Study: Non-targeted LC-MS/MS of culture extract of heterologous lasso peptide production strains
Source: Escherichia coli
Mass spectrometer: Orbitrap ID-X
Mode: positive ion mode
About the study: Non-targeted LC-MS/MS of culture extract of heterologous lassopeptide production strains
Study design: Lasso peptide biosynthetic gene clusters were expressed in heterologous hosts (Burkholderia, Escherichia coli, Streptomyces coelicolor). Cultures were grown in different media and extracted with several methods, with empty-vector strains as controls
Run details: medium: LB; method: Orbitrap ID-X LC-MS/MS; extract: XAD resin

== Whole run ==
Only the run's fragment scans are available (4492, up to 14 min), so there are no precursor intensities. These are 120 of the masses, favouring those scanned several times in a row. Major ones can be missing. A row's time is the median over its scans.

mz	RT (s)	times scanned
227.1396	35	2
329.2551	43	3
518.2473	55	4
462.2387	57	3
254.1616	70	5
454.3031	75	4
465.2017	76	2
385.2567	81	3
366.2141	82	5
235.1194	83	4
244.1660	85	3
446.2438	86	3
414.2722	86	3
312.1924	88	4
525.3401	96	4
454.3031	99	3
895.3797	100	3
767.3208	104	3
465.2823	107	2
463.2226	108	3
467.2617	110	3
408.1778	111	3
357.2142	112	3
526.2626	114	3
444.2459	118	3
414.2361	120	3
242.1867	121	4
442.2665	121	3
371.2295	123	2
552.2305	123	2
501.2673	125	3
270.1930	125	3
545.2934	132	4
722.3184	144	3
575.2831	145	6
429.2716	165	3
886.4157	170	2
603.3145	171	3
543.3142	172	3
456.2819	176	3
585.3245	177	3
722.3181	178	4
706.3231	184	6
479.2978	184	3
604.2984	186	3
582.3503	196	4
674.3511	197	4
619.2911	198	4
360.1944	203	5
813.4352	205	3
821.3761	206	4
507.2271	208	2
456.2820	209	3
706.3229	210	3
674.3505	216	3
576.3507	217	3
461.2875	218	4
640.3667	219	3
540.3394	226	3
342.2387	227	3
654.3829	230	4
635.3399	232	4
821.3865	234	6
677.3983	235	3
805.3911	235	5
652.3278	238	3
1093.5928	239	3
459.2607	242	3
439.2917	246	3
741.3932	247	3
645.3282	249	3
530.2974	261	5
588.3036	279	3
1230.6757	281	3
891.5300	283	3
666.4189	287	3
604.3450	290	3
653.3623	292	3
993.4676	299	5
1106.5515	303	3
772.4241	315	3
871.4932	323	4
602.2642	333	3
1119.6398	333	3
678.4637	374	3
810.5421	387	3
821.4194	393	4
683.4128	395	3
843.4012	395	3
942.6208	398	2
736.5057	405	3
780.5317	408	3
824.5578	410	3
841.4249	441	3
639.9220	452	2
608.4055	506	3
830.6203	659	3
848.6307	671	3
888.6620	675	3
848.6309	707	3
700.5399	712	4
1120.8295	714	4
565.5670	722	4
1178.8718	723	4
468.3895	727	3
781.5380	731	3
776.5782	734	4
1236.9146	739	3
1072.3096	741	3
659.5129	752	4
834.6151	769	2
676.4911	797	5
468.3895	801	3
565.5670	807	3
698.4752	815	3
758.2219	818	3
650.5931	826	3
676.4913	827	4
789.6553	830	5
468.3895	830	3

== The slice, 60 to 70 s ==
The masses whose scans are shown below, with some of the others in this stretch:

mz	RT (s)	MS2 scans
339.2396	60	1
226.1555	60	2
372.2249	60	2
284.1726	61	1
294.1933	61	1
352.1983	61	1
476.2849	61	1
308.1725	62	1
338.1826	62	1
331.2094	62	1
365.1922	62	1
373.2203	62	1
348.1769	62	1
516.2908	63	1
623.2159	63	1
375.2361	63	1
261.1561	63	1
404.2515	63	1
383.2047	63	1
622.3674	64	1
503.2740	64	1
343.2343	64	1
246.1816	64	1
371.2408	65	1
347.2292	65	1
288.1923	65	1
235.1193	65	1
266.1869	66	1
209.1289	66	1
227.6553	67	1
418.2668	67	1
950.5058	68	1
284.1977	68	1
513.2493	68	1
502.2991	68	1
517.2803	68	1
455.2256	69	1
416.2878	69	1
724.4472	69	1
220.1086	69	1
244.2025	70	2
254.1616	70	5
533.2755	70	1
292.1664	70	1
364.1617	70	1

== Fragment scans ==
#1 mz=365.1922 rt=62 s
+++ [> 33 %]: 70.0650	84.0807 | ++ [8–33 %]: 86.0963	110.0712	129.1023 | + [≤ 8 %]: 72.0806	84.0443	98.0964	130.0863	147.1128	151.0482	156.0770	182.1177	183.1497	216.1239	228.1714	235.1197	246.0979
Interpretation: Low-mass fragments fit 156.0770 C6H10N3O2+, 129.1023 C6H13N2O+, 110.0712 C5H8N3+, 86.0963 C5H12N+, 84.0807 C5H10N+, 84.0443 C4H6NO+, 70.0650 C4H8N+. Formula candidates: C15H29N2O8+ 0.36. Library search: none.

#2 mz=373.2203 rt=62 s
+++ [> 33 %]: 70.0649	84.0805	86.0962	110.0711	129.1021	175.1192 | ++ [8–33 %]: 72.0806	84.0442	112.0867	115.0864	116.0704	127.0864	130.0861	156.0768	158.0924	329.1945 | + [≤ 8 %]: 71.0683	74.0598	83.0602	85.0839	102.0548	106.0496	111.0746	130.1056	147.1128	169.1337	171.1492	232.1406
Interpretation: Low-mass fragments fit 171.1492 C9H19N2O+, 169.1337 C9H17N2O+, 158.0924 C6H12N3O2+, 156.0768 C6H10N3O2+, 147.1128 C6H15N2O2+, 130.0861 C6H12NO2+, 129.1021 C6H13N2O+, 127.0864 C6H11N2O+, 116.0704 C5H10NO2+, 115.0864 C5H11N2O+, 112.0867 C5H10N3+, 110.0711 C5H8N3+, 106.0496 C3H8NO3+, 102.0548 C4H8NO2+, 86.0962 C5H12N+, 84.0805 C5H10N+, 84.0442 C4H6NO+, 83.0602 C4H7N2+, 74.0598 C3H8NO+, 72.0806 C4H10N+, 70.0649 C4H8N+. Formula candidates: C15H29N6O5+ 0.28. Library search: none.

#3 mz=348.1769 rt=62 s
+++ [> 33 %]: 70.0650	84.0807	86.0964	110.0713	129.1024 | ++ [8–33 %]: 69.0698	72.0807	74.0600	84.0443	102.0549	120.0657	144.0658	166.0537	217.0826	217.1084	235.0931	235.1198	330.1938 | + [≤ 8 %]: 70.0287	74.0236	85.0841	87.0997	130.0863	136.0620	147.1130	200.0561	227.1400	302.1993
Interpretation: Likely formula C14H25N3O7 ([M+H]+, ion C14H26N3O7+).
Peak assignments:
  235.1198 = C13H17NO3+•
  235.0931 = C8H15N2O6+
  227.1400 = C11H19N2O3+
  217.0826 = C8H13N2O5+
  200.0561 = C8H10NO5+
  147.1130 = C6H15N2O2+
  144.0658 = C6H10NO3+
  130.0863 = C6H12NO2+
  129.1024 = C6H13N2O+
  120.0657 = C4H10NO3+
  110.0713 = C5H8N3+
  102.0549 = C4H8NO2+
  86.0964 = C5H12N+
  84.0807 = C5H10N+
  84.0443 = C4H6NO+
  74.0600 = C3H8NO+
  74.0236 = C2H4NO2+
  72.0807 = C4H10N+
  70.0650 = C4H8N+
  70.0287 = C3H4NO+
  69.0698 = C5H9+
Candidates for C14H25N3O7 [M+H]+, with the chance of each:
  Ile-Asp-Thr, CCC(C)C(N)C(=O)NC(CC(=O)O)C(=O)NC(C(=O)O)C(C)O: 15%
  Leu-Asp-Thr, CC(C)CC(N)C(=O)NC(CC(=O)O)C(=O)NC(C(=O)O)C(C)O: 5%
  something else: 80%

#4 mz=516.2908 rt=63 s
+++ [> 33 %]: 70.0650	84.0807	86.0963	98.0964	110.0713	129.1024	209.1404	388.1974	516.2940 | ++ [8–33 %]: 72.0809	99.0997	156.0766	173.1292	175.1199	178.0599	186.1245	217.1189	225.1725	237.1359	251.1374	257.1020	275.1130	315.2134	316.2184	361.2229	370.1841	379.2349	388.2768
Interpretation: Low-mass fragments fit 156.0766 C6H10N3O2+, 129.1024 C6H13N2O+, 110.0713 C5H8N3+, 98.0964 C6H12N+, 86.0963 C5H12N+, 84.0807 C5H10N+, 72.0809 C4H10N+, 70.0650 C4H8N+. Formula: undetermined. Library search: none.

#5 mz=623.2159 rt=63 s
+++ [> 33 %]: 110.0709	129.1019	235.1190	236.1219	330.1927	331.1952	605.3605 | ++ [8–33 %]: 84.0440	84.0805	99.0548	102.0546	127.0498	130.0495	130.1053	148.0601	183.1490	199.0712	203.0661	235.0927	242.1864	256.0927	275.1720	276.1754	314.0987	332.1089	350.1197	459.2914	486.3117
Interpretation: Low-mass fragments fit 130.0495 C5H8NO3+, 127.0498 C5H7N2O2+, 110.0709 C5H8N3+, 102.0546 C4H8NO2+, 99.0548 C4H7N2O+, 84.0805 C5H10N+, 84.0440 C4H6NO+. Formula: undetermined. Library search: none.

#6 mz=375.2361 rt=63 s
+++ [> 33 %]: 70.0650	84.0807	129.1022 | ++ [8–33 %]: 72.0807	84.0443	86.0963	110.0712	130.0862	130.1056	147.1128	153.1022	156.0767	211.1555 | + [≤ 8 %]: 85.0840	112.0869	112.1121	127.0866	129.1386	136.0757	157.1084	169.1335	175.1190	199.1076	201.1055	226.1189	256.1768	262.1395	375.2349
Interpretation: Likely formula C15H30N6O5 ([M+H]+, ion C15H31N6O5+).
Peak assignments:
  375.2349 = precursor
  211.1555 = C10H19N4O+
  199.1076 = C9H15N2O3+
  169.1335 = C9H17N2O+
  157.1084 = C6H13N4O+
  156.0767 = C6H10N3O2+
  153.1022 = C8H13N2O+
  147.1128 = C6H15N2O2+
  130.0862 = C6H12NO2+
  129.1022 = C6H13N2O+
  127.0866 = C6H11N2O+
  112.0869 = C5H10N3+
  110.0712 = C5H8N3+
  86.0963 = C5H12N+
  84.0807 = C5H10N+
  84.0443 = C4H6NO+
  72.0807 = C4H10N+
  70.0650 = C4H8N+

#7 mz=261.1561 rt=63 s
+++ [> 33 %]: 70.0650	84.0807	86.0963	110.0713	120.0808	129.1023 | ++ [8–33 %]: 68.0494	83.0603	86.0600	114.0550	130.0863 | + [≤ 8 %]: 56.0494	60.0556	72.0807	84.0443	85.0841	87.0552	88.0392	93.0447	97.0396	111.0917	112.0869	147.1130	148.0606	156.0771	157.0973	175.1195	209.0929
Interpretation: Likely formula C10H20N4O4 ([M+H]+, ion C10H21N4O4+). Likely class: Carboxylic acids and derivatives.
Peak assignments:
  175.1195 = C6H15N4O2+
  157.0973 = C7H13N2O2+
  156.0771 = C6H10N3O2+
  148.0606 = C5H10NO4+
  147.1130 = C6H15N2O2+
  130.0863 = C6H12NO2+
  129.1023 = C6H13N2O+
  120.0808 = C8H10N+
  114.0550 = C5H8NO2+
  112.0869 = C5H10N3+
  111.0917 = C6H11N2+
  110.0713 = C5H8N3+
  97.0396 = C4H5N2O+
  93.0447 = C5H5N2+
  88.0392 = C3H6NO2+
  87.0552 = C3H7N2O+
  86.0963 = C5H12N+
  86.0600 = C4H8NO+
  84.0807 = C5H10N+
  84.0443 = C4H6NO+
  83.0603 = C4H7N2+
  72.0807 = C4H10N+
  70.0650 = C4H8N+
  68.0494 = C4H6N+
  56.0494 = C3H6N+

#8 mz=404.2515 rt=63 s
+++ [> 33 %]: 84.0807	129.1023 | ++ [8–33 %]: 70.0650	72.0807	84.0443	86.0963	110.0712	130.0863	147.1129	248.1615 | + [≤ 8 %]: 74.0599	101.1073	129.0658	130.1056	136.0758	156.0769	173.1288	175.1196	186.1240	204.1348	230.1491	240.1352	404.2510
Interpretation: [M+H]+ of C17H33N5O6; a weak lead is lysylglutamyllysine, NCCCCC(N)C(=O)NC(CCC(=O)O)C(=O)NC(CCCCN)C(=O)O or something close to it. Likely class: Polypeptides.
Peak assignments:
  404.2510 = precursor
  204.1348 = C8H18N3O3+
  186.1240 = C8H16N3O2+
  175.1196 = C6H15N4O2+
  173.1288 = C8H17N2O2+
  147.1129 = C6H15N2O2+
  130.0863 = C6H12NO2+
  129.1023 = C6H13N2O+
  110.0712 = C5H8N3+
  101.1073 = C5H13N2+
  86.0963 = C5H12N+
  84.0807 = C5H10N+
  84.0443 = C4H6NO+
  74.0599 = C3H8NO+
  72.0807 = C4H10N+
  70.0650 = C4H8N+

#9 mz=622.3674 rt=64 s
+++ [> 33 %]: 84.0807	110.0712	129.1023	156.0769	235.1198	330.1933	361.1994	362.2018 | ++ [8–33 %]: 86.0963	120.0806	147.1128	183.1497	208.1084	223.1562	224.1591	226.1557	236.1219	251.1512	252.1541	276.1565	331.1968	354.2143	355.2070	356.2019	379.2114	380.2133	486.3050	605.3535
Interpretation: Low-mass fragments fit 156.0769 C6H10N3O2+, 147.1128 C6H15N2O2+, 129.1023 C6H13N2O+, 120.0806 C8H10N+, 110.0712 C5H8N3+, 86.0963 C5H12N+, 84.0807 C5H10N+. Formula: undetermined. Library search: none.

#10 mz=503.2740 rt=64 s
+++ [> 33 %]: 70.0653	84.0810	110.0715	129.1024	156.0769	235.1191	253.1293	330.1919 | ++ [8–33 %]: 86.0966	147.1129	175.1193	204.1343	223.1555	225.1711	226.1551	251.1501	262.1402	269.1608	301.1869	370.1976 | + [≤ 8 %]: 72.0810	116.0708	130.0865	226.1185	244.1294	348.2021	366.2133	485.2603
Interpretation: Low-mass fragments fit 156.0769 C6H10N3O2+, 147.1129 C6H15N2O2+, 130.0865 C6H12NO2+, 129.1024 C6H13N2O+, 116.0708 C5H10NO2+, 110.0715 C5H8N3+, 86.0966 C5H12N+, 84.0810 C5H10N+, 72.0810 C4H10N+, 70.0653 C4H8N+. Formula candidates: C22H39N4O9+ 0.08. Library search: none.

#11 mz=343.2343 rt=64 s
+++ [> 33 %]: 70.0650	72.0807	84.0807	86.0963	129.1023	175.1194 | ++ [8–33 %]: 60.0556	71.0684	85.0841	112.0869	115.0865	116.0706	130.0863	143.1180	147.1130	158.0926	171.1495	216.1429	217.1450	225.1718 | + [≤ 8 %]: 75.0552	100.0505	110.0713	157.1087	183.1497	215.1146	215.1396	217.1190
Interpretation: Likely formula C16H30N4O4 ([M+H]+, ion C16H31N4O4+).
Peak assignments:
  225.1718 = C11H21N4O+
  217.1190 = C9H17N2O4+
  215.1396 = C10H19N2O3+
  215.1146 = C8H15N4O3+
  183.1497 = C10H19N2O+
  175.1194 = C6H15N4O2+
  171.1495 = C9H19N2O+
  158.0926 = C6H12N3O2+
  157.1087 = C6H13N4O+
  147.1130 = C6H15N2O2+
  143.1180 = C7H15N2O+
  130.0863 = C6H12NO2+
  129.1023 = C6H13N2O+
  116.0706 = C5H10NO2+
  115.0865 = C5H11N2O+
  112.0869 = C5H10N3+
  110.0713 = C5H8N3+
  100.0505 = C3H6N3O+
  86.0963 = C5H12N+
  84.0807 = C5H10N+
  75.0552 = C2H7N2O+
  72.0807 = C4H10N+
  70.0650 = C4H8N+

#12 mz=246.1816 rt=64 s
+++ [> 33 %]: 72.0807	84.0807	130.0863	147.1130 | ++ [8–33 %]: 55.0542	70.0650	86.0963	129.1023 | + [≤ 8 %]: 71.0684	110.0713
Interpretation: Likely formula C11H23N3O3 ([M+H]+, ion C11H24N3O3+). Likely class: Carboxylic acids and derivatives.
Peak assignments:
  147.1130 = C6H15N2O2+
  130.0863 = C6H12NO2+
  129.1023 = C6H13N2O+
  86.0963 = C5H12N+
  84.0807 = C5H10N+
  72.0807 = C4H10N+
  70.0650 = C4H8N+
  55.0542 = C4H7+

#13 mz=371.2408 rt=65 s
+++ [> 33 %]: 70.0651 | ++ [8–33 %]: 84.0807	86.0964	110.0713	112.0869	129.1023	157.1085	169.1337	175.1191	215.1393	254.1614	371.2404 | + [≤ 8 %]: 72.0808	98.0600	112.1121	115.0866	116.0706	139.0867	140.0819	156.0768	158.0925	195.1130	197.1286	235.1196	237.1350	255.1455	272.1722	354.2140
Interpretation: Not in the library, but it fragments like a known compound (CCC(C)C(N)C(=O)N1CCCC1C(=O)NC(CCCN=C(N)N)C(=O)O) offset by -14.0157 = -CH2. So [M+H]+ of C16H30N6O4. The scaffold is a hypothesis.
Peak assignments:
  371.2404 = precursor
  354.2140 = C16H28N5O4+
  272.1722 = C11H22N5O3+
  255.1455 = C11H19N4O3+
  254.1614 = C11H20N5O2+
  215.1393 = C10H19N2O3+
  197.1286 = C10H17N2O2+
  195.1130 = C10H15N2O2+
  175.1191 = C6H15N4O2+
  169.1337 = C9H17N2O+
  158.0925 = C6H12N3O2+
  157.1085 = C6H13N4O+
  140.0819 = C6H10N3O+
  116.0706 = C5H10NO2+
  115.0866 = C5H11N2O+
  112.0869 = C5H10N3+
  110.0713 = C5H8N3+
  98.0600 = C5H8NO+
  86.0964 = C5H12N+
  84.0807 = C5H10N+
  72.0808 = C4H10N+
  70.0651 = C4H8N+

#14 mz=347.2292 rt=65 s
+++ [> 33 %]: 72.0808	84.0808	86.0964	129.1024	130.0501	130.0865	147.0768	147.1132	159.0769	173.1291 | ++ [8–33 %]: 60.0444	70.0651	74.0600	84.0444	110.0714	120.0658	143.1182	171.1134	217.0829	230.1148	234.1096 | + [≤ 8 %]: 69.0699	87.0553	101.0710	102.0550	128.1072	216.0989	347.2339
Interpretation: Formula candidates: C15H31N4O5+ 0.62. Top candidate: [M+H]+ of C15H30N4O5. Assuming C15H31N4O5+: fragments: 217.0829 C8H13N2O5+, 173.1291 C8H17N2O2+, 171.1134 C8H15N2O2+, 159.0769 C6H11N2O3+, 147.1132 C6H15N2O2+, 147.0768 C5H11N2O3+, 143.1182 C7H15N2O+, 130.0865 C6H12NO2+, 130.0501 C5H8NO3+, 129.1024 C6H13N2O+, 128.1072 C7H14NO+, 120.0658 C4H10NO3+, 110.0714 C5H8N3+, 102.0550 C4H8NO2+, 101.0710 C4H9N2O+, 87.0553 C3H7N2O+, 86.0964 C5H12N+, 84.0808 C5H10N+, 84.0444 C4H6NO+, 74.0600 C3H8NO+, 72.0808 C4H10N+, 70.0651 C4H8N+, 69.0699 C5H9+, 60.0444 C2H6NO+. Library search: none.

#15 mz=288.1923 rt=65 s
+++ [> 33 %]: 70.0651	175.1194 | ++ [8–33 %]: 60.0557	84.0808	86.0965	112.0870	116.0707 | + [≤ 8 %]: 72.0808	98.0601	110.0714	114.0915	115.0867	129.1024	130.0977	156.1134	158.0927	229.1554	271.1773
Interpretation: Likely formula C13H25N3O4 ([M+H]+, ion C13H26N3O4+).
Peak assignments:
  158.0927 = C6H12N3O2+
  156.1134 = C7H14N3O+
  116.0707 = C5H10NO2+
  115.0867 = C5H11N2O+
  112.0870 = C5H10N3+
  86.0965 = C5H12N+
  84.0808 = C5H10N+
  72.0808 = C4H10N+
  70.0651 = C4H8N+

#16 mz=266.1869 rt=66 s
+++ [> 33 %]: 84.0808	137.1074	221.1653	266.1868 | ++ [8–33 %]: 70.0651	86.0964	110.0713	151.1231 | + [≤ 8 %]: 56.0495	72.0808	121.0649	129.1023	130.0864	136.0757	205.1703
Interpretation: Ion C14H24N3O2+; neutral C14H23N3O2, RDBE 5; structure open.
Peak assignments:
  266.1868 = precursor
  221.1653 = C13H21N2O+
  205.1703 = C13H21N2+
  151.1231 = C9H15N2+
  137.1074 = C8H13N2+
  136.0757 = C8H10NO+
  130.0864 = C6H12NO2+
  129.1023 = C6H13N2O+
  110.0713 = C5H8N3+
  86.0964 = C5H12N+
  84.0808 = C5H10N+
  72.0808 = C4H10N+
  70.0651 = C4H8N+

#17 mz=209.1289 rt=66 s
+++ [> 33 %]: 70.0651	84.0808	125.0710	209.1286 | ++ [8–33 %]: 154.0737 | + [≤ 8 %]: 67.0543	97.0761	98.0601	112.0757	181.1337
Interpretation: The ion is C11H17N2O2+. Likely class: Carboxylic acids and derivatives.
Peak assignments:
  209.1286 = precursor
  181.1337 = C10H17N2O+
  154.0737 = C7H10N2O2+•
  125.0710 = C6H9N2O+
  112.0757 = C6H10NO+
  98.0601 = C5H8NO+
  84.0808 = C5H10N+
  70.0651 = C4H8N+
  67.0543 = C5H7+

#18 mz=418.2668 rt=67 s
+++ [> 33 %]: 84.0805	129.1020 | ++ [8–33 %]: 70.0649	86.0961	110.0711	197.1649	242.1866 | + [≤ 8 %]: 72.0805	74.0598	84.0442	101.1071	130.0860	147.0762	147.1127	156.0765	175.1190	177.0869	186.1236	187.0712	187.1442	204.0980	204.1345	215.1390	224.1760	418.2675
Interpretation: Likely formula C18H35N5O6 ([M+H]+, ion C18H36N5O6+). Likely class: Polypeptides.
Peak assignments:
  418.2675 = precursor
  242.1866 = C12H24N3O2+
  224.1760 = C12H22N3O+
  197.1649 = C11H21N2O+
  187.1442 = C9H19N2O2+
  186.1236 = C8H16N3O2+
  177.0869 = C6H13N2O4+
  175.1190 = C6H15N4O2+
  156.0765 = C6H10N3O2+
  129.1020 = C6H13N2O+
  110.0711 = C5H8N3+
  101.1071 = C5H13N2+
  86.0961 = C5H12N+
  84.0805 = C5H10N+
  84.0442 = C4H6NO+
  74.0598 = C3H8NO+
  72.0805 = C4H10N+
  70.0649 = C4H8N+

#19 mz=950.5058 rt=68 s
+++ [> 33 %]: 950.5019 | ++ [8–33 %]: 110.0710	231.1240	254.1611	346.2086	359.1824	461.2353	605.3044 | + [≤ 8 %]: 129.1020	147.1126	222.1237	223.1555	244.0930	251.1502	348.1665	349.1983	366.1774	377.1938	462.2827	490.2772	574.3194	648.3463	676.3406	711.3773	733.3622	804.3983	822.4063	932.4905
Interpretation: Low-mass fragments fit 147.1126 C6H15N2O2+, 129.1020 C6H13N2O+, 110.0710 C5H8N3+. Formula: undetermined. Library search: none.

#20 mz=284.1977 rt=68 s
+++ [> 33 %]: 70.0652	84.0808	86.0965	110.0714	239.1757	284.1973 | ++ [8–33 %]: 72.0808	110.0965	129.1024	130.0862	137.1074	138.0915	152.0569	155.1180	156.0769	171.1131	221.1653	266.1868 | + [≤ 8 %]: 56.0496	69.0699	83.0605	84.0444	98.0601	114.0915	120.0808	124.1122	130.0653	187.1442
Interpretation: Ion formula probably C14H26N3O3+.
Peak assignments:
  284.1973 = precursor
  266.1868 = C14H24N3O2+
  239.1757 = C13H23N2O2+
  221.1653 = C13H21N2O+
  187.1442 = C9H19N2O2+
  171.1131 = C8H15N2O2+
  156.0769 = C6H10N3O2+
  155.1180 = C8H15N2O+
  138.0915 = C8H12NO+
  137.1074 = C8H13N2+
  130.0862 = C6H12NO2+
  130.0653 = C9H8N+
  129.1024 = C6H13N2O+
  124.1122 = C8H14N+
  120.0808 = C8H10N+
  110.0965 = C7H12N+
  110.0714 = C5H8N3+
  86.0965 = C5H12N+
  84.0808 = C5H10N+
  84.0444 = C4H6NO+
  72.0808 = C4H10N+
  70.0652 = C4H8N+
  69.0699 = C5H9+
  56.0496 = C3H6N+

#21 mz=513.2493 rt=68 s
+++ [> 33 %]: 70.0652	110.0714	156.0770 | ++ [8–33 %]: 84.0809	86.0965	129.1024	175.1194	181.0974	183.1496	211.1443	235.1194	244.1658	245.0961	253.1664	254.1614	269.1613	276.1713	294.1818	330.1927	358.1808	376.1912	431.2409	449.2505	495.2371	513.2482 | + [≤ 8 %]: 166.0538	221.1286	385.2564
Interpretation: Likely formula C22H36N6O6S ([M+H]+, ion C22H37N6O6S+). Likely class: Polypeptides.
Peak assignments:
  513.2482 = precursor
  495.2371 = C22H35N6O5S+
  449.2505 = C21H33N6O5+
  431.2409 = C21H31N6O4+
  385.2564 = C17H33N6O4+
  330.1927 = C17H24N5O2+
  294.1818 = C15H24N3O3+
  276.1713 = C15H22N3O2+
  269.1613 = C12H21N4O3+
  254.1614 = C11H20N5O2+
  253.1664 = C12H21N4O2+
  244.1658 = C11H22N3O3+
  235.1194 = C11H15N4O2+
  221.1286 = C12H17N2O2+
  211.1443 = C11H19N2O2+
  183.1496 = C10H19N2O+
  181.0974 = C9H13N2O2+
  175.1194 = C6H15N4O2+
  166.0538 = C5H12NO3S+
  156.0770 = C6H10N3O2+
  129.1024 = C6H13N2O+
  110.0714 = C5H8N3+
  86.0965 = C5H12N+
  84.0809 = C5H10N+
  70.0652 = C4H8N+

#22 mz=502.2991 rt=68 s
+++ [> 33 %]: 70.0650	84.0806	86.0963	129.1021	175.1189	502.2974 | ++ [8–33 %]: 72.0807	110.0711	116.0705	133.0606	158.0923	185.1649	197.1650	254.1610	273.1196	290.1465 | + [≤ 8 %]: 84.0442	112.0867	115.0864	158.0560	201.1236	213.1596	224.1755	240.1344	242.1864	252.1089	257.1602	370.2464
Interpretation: Likely formula C21H39N7O7 ([M+H]+, ion C21H40N7O7+).
Peak assignments:
  502.2974 = precursor
  290.1465 = C10H20N5O5+
  273.1196 = C10H17N4O5+
  257.1602 = C11H21N4O3+
  254.1610 = C11H20N5O2+
  252.1089 = C10H14N5O3+
  242.1864 = C12H24N3O2+
  240.1344 = C11H18N3O3+
  224.1755 = C12H22N3O+
  213.1596 = C11H21N2O2+
  201.1236 = C9H17N2O3+
  197.1650 = C11H21N2O+
  185.1649 = C10H21N2O+
  175.1189 = C6H15N4O2+
  158.0923 = C6H12N3O2+
  158.0560 = C5H8N3O3+
  133.0606 = C4H9N2O3+
  129.1021 = C6H13N2O+
  116.0705 = C5H10NO2+
  115.0864 = C5H11N2O+
  112.0867 = C5H10N3+
  110.0711 = C5H8N3+
  86.0963 = C5H12N+
  84.0806 = C5H10N+
  84.0442 = C4H6NO+
  72.0807 = C4H10N+
  70.0650 = C4H8N+

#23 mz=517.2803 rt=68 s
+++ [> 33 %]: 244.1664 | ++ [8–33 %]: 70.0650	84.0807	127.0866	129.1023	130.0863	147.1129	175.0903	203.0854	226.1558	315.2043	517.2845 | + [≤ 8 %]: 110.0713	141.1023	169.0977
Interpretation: Likely formula C22H40N6O6S ([M+H]+, ion C22H41N6O6S+). Likely class: Polypeptides.
Peak assignments:
  517.2845 = precursor
  244.1664 = C11H22N3O3+
  226.1558 = C11H20N3O2+
  175.0903 = C7H15N2OS+
  147.1129 = C6H15N2O2+
  141.1023 = C7H13N2O+
  130.0863 = C6H12NO2+
  129.1023 = C6H13N2O+
  127.0866 = C6H11N2O+
  110.0713 = C5H8N3+
  84.0807 = C5H10N+
  70.0650 = C4H8N+
Candidates for C22H40N6O6S [M+H]+, with the chance of each:
  CSCCC(NC(=O)C(C)N)C(=O)NC(C)C(=O)N1CCCC1C(=O)NC(CCCCN)C(=O)O (in silico): 19%
  something else: 81%

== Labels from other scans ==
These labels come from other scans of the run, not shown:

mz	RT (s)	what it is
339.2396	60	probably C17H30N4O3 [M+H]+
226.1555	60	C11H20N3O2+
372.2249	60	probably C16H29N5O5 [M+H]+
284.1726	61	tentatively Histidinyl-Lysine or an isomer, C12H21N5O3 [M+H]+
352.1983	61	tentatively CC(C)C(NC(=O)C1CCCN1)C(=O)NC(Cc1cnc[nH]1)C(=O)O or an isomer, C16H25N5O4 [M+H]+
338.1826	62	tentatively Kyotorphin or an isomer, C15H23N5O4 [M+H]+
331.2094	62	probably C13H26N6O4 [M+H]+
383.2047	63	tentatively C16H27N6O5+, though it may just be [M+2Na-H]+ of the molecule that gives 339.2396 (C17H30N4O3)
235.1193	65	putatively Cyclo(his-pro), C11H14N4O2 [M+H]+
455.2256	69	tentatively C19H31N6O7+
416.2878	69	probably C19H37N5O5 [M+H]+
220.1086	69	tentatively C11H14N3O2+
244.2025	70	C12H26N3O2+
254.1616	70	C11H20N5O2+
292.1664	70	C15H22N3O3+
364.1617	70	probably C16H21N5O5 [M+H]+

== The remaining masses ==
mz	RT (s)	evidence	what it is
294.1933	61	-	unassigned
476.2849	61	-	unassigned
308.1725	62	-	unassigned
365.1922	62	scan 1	unassigned
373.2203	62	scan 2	unassigned
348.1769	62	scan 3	probably C14H25N3O7 [M+H]+
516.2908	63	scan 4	unassigned
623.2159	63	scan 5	unassigned
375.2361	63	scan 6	probably C15H30N6O5 [M+H]+
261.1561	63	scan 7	probably C10H20N4O4 [M+H]+
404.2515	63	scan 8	tentatively lysylglutamyllysine or an isomer, C17H33N5O6 [M+H]+
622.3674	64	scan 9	unassigned
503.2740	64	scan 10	unassigned
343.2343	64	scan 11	probably C16H30N4O4 [M+H]+
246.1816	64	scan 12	probably C11H23N3O3 [M+H]+
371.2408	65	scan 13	probably C16H30N6O4 [M+H]+
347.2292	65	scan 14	unassigned
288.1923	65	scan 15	probably C13H25N3O4 [M+H]+
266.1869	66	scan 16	C14H24N3O2+
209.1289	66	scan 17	C11H17N2O2+
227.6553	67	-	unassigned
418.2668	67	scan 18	probably C18H35N5O6 [M+H]+
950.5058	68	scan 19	unassigned
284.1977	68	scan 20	tentatively C14H26N3O3+
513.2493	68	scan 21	probably C22H36N6O6S [M+H]+
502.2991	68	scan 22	probably C21H39N7O7 [M+H]+
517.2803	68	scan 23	probably C22H40N6O6S [M+H]+
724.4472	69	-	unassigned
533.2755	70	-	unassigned